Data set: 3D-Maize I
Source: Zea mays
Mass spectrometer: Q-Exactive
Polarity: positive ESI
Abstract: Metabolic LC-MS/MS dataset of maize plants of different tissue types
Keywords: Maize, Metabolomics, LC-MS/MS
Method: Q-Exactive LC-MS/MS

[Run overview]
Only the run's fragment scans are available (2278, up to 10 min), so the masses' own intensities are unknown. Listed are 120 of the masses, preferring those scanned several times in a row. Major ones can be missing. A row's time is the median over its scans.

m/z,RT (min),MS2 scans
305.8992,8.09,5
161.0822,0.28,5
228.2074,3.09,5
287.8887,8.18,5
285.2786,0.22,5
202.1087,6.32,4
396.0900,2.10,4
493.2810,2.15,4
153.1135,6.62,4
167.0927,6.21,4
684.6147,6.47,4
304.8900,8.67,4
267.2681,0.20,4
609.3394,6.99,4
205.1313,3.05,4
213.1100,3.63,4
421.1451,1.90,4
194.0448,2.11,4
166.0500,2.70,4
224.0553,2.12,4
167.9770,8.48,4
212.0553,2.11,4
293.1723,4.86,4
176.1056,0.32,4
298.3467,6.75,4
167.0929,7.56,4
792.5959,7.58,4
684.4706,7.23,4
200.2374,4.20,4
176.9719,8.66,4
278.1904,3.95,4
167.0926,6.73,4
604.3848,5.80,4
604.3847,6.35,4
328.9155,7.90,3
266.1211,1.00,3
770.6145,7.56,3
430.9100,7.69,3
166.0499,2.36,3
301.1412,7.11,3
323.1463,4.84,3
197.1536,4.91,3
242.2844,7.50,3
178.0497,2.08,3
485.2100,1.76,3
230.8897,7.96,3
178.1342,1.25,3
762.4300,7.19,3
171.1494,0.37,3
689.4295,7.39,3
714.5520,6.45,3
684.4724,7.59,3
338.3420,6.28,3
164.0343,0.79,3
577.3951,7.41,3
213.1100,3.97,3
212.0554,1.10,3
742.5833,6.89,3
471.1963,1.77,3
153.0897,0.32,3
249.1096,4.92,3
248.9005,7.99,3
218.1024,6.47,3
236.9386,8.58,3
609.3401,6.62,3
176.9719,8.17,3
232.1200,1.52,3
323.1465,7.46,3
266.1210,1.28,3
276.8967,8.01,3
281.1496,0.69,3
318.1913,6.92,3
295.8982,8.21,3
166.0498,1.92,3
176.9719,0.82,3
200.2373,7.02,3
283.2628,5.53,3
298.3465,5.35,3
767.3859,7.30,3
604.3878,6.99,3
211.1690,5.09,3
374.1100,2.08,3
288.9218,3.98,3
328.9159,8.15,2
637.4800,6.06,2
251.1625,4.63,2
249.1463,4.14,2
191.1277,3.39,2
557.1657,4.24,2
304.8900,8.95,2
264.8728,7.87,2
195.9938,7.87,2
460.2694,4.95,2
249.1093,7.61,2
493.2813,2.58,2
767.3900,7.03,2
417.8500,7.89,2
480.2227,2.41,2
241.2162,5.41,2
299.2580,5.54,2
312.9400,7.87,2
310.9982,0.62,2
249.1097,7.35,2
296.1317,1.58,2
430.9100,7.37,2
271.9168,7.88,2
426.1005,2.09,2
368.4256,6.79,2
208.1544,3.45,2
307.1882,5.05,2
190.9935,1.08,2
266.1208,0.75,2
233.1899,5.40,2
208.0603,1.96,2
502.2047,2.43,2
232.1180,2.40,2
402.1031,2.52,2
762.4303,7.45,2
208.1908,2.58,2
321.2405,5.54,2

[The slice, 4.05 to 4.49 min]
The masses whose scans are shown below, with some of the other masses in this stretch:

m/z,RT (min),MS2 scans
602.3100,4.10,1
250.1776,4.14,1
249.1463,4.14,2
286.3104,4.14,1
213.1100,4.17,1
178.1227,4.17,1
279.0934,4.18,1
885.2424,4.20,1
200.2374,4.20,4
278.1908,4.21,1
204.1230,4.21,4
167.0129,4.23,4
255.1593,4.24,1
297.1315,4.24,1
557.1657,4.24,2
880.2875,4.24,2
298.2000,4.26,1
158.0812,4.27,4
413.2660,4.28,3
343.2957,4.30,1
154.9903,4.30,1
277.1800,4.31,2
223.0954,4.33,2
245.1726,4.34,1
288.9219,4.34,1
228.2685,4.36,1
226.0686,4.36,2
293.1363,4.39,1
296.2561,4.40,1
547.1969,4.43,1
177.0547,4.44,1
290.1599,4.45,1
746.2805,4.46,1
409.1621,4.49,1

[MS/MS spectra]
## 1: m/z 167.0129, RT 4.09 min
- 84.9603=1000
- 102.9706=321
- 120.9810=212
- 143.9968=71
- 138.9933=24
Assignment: Reads as inorganic or metal-containing ion.

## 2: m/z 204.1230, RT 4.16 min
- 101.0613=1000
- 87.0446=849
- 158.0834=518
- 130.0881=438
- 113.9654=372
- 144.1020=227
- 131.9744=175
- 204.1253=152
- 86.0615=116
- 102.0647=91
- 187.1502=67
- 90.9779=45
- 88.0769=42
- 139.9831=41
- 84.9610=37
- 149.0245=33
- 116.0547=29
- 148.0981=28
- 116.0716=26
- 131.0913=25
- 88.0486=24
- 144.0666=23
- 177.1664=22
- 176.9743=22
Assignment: The ion is C9H18NO4+. This scan alone may not settle the call. Much of the strong signal is not assigned to this ion.

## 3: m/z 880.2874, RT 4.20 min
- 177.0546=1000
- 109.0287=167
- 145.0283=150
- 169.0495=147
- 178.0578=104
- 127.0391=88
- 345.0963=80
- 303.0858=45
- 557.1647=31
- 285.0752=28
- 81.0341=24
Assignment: [M+NH4]+ of C40H46O21; a weak lead is COc1cc(C=CC(=O)OCC2OC(COC(C)=O)(OC3OC(COC(C)=O)C(O)C(OC(C)=O)C3OC(C)=O)C(OC(=O)C=Cc3ccc(O)c(OC)c3)C2O)ccc1O or something close to it. Class: Carboxylic acids and derivatives.
Fragment ions:
177.0546 C10H9O3+
169.0495 C8H9O4+
145.0283 C9H5O2+
127.0391 C6H7O3+
109.0287 C6H5O2+

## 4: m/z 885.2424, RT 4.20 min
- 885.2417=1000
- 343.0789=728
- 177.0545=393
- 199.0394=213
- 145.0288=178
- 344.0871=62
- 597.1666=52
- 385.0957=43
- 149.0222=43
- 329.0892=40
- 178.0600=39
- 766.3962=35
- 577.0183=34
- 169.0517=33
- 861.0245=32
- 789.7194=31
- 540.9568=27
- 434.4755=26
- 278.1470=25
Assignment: Appears at about the same time as scan 3, and together they fit one molecule, C40H46O21, as [M+NH4]+ there and [M+Na]+ here. [M+Na]+ of C40H46O21; a weak lead is COc1cc(C=CC(=O)OCC2OC(COC(C)=O)(OC3OC(COC(C)=O)C(O)C(OC(C)=O)C3OC(C)=O)C(OC(=O)C=Cc3ccc(O)c(OC)c3)C2O)ccc1O or something close to it.
Fragment ions:
885.2417 precursor
385.0957 C11H22NaO13+
343.0789 C16H16NaO7+
329.0892 C14H17O9+
199.0394 C12H7O3+
177.0545 C10H9O3+
149.0222 C6H6NaO3+
145.0288 C9H5O2+

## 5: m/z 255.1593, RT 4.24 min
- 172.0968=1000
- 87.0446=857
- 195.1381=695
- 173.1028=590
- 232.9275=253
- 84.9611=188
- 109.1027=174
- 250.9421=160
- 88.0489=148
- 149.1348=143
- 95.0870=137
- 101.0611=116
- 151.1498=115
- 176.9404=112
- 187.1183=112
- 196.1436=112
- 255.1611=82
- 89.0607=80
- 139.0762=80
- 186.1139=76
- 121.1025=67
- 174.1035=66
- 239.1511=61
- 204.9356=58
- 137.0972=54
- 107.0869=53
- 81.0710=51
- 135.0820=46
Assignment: Likely formula C14H22O4 ([M+H]+, ion C14H23O4+). Much of the strong signal is not assigned to this ion.

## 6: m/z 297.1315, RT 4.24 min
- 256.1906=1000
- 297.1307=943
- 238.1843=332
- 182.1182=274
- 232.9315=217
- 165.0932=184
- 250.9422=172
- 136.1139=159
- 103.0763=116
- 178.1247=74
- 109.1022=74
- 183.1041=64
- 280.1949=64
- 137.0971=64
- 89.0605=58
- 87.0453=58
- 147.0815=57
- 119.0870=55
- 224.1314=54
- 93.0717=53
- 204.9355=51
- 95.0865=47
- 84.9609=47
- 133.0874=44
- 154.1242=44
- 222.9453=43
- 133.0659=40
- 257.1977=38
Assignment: By mass alone: 137.0971 C9H13O+, 109.1022 C8H13+, 103.0763 C5H11O2+, 89.0605 C4H9O2+.

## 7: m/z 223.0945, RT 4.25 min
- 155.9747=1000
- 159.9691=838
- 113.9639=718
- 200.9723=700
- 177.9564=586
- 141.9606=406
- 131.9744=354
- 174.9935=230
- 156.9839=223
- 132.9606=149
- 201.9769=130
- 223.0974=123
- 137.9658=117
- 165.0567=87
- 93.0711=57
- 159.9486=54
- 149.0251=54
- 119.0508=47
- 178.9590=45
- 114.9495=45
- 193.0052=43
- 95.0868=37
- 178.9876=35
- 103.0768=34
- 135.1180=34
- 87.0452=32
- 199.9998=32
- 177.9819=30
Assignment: Reads as inorganic or metal-containing ion. This scan alone may not settle the call.

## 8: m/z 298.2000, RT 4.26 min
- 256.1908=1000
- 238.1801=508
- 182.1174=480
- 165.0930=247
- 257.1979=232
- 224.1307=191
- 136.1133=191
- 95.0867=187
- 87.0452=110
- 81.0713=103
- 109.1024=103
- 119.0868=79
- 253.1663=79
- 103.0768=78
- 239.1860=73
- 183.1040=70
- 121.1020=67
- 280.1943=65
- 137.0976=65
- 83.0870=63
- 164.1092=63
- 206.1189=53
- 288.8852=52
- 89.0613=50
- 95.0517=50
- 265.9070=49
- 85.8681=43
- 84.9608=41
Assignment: Losses from the precursor: C2H2O to 256.1908, C2H4O2 to 238.1801.

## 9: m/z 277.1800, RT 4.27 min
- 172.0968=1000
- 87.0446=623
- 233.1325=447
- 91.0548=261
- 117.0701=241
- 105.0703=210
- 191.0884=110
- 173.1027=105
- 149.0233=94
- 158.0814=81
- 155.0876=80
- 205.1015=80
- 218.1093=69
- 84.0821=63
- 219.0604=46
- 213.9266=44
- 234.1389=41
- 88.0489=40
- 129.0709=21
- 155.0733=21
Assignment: Tentative composition C17H25O3+. This scan alone may not settle the call. Much of the strong signal is not assigned to this ion.

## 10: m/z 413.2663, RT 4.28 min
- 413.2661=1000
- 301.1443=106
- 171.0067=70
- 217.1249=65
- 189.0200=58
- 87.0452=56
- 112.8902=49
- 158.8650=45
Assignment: The ion is C24H38NaO4+.

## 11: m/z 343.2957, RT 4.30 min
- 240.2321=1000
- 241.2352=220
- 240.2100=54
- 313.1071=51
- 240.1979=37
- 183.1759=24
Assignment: The ion is C19H39N2O3+.
Fragment ions:
240.2321 C15H30NO+

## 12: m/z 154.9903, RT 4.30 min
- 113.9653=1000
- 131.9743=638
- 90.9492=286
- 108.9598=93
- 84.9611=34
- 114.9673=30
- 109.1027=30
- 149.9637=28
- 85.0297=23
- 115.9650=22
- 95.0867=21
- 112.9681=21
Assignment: Reads as inorganic or metal-containing ion.

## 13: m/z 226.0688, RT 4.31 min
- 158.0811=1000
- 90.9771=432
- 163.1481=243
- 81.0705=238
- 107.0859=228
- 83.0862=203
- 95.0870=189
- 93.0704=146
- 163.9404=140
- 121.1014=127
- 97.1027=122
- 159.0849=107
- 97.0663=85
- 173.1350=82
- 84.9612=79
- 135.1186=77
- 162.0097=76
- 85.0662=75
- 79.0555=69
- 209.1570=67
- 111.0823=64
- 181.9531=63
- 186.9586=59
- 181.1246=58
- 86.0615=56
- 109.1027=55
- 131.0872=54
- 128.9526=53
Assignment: Unassigned.

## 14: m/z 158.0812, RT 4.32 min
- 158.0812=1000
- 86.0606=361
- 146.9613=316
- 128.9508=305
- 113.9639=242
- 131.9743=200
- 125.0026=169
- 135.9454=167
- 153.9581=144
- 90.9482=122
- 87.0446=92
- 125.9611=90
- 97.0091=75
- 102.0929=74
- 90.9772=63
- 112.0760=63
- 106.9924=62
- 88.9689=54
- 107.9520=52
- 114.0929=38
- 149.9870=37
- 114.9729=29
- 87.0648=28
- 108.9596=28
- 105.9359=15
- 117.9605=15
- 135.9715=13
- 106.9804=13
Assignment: The ion is C7H12NO3+. This ion alone may not settle the call. Much of the strong signal is not assigned to this ion.

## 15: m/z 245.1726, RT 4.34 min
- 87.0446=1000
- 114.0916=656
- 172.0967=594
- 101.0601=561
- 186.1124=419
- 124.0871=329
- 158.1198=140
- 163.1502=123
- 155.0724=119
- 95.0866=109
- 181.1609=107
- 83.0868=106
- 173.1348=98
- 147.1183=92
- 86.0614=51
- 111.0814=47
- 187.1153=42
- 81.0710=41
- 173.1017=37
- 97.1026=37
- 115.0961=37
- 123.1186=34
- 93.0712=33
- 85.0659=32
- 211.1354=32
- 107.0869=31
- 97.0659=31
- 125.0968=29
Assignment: By mass alone: 124.0871 C6H10N3+.

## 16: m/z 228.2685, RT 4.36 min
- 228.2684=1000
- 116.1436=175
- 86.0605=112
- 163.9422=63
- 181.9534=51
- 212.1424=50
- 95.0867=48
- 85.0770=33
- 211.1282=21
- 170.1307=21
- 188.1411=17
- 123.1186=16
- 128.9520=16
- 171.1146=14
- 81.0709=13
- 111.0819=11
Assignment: The ion is C15H34N+.

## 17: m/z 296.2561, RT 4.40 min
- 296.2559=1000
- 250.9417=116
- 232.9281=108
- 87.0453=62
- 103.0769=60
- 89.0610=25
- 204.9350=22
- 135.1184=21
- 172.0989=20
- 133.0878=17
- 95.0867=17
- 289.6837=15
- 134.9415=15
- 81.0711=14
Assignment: The ion is C16H35NNaO2+. This ion alone may not settle the call.

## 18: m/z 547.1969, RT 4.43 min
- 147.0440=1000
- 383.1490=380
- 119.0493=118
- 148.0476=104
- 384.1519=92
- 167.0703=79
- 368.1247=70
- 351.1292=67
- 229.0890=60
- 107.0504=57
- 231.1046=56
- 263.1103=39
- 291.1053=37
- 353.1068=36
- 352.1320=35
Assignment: Likely formula C31H30O9 ([M+H]+, ion C31H31O9+).
Fragment ions:
383.1490 C22H23O6+
167.0703 C9H11O3+
147.0440 C9H7O2+
119.0493 C8H7O+
107.0504 C7H7O+

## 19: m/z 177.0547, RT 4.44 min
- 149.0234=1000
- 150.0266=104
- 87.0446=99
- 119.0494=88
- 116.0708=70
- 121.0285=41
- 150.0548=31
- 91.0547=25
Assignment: Tentative composition C10H9O3+. Possibly formed in the source.
Fragment ions:
149.0234 C8H5O3+ (C2H4 lost)
121.0285 C7H5O2+ (C3H4O lost)
119.0494 C8H7O+ (C2H2O2 lost)

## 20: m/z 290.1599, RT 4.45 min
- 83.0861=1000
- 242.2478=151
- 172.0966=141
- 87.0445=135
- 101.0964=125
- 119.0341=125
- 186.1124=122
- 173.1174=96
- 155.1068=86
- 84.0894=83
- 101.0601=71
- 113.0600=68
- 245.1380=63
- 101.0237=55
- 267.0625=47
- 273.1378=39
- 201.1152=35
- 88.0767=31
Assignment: Likely formula C13H20O6 ([M+NH4]+, ion C13H24NO6+).
Fragment ions:
186.1124 C9H16NO3+
173.1174 C9H17O3+
172.0966 C8H14NO3+
155.1068 C9H15O2+
119.0341 C4H7O4+
113.0600 C6H9O2+
101.0964 C6H13O+
101.0601 C5H9O2+
101.0237 C4H5O3+
87.0445 C4H7O2+
83.0861 C6H11+

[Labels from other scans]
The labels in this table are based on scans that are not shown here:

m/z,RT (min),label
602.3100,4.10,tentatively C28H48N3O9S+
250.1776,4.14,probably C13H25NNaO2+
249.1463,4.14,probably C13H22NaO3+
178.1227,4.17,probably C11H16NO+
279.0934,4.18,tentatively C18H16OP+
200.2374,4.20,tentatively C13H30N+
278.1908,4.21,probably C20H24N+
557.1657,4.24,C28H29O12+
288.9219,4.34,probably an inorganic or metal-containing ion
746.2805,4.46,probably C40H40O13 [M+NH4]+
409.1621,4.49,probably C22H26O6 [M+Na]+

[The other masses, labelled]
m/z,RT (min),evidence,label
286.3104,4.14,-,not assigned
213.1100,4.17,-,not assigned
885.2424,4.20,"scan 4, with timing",probably [M+Na]+ of the molecule that gives 880.2875 (C40H46O21)
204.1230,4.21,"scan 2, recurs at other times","probably C9H18NO4+ (the spectrum may be mixed) (perhaps background, or a peak's tail)"
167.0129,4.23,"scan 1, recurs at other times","probably an inorganic or metal-containing ion (perhaps background, or a peak's tail)"
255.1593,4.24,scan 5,probably C14H22O4 [M+H]+ (the spectrum may be mixed)
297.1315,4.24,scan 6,not assigned
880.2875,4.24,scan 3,"tentatively COc1cc(C=CC(=O)OCC2OC(COC(C)=O)(OC3OC(COC(C)=O)C(O)C(OC(C)=O)C3OC(C)=O)C(OC(=O)C=Cc3ccc(O)c(OC)c3)C2O)ccc1O or an isomer, C40H46O21 [M+NH4]+"
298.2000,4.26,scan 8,not assigned
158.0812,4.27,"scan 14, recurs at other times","probably C7H12NO3+ (the spectrum may be mixed) (perhaps background, or a peak's tail)"
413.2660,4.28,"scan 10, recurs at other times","probably C24H38NaO4+ (perhaps background, or a peak's tail)"
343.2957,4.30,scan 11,C19H39N2O3+
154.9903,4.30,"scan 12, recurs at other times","probably an inorganic or metal-containing ion (perhaps background, or a peak's tail)"
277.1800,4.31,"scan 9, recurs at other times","tentatively C17H25O3+ (the spectrum may be mixed) (perhaps background, or a peak's tail)"
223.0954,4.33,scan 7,probably an inorganic or metal-containing ion
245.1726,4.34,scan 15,not assigned
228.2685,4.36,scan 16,probably C15H34N+
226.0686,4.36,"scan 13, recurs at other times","not assigned (perhaps background, or a peak's tail)"
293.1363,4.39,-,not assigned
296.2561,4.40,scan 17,probably C16H35NNaO2+
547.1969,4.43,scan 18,probably C31H30O9 [M+H]+
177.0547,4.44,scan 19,tentatively C10H9O3+
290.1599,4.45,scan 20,probably C13H20O6 [M+NH4]+

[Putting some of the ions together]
- At 4.24 min, 2 masses probably come from one molecule, tentatively COc1cc(C=CC(=O)OCC2OC(COC(C)=O)(OC3OC(COC(C)=O)C(O)C(OC(C)=O)C3OC(C)=O)C(OC(=O)C=Cc3ccc(O)c(OC)c3)C2O)ccc1O or an isomer (C40H46O21): 880.2875 [M+NH4]+ and 885.2424 [M+Na]+.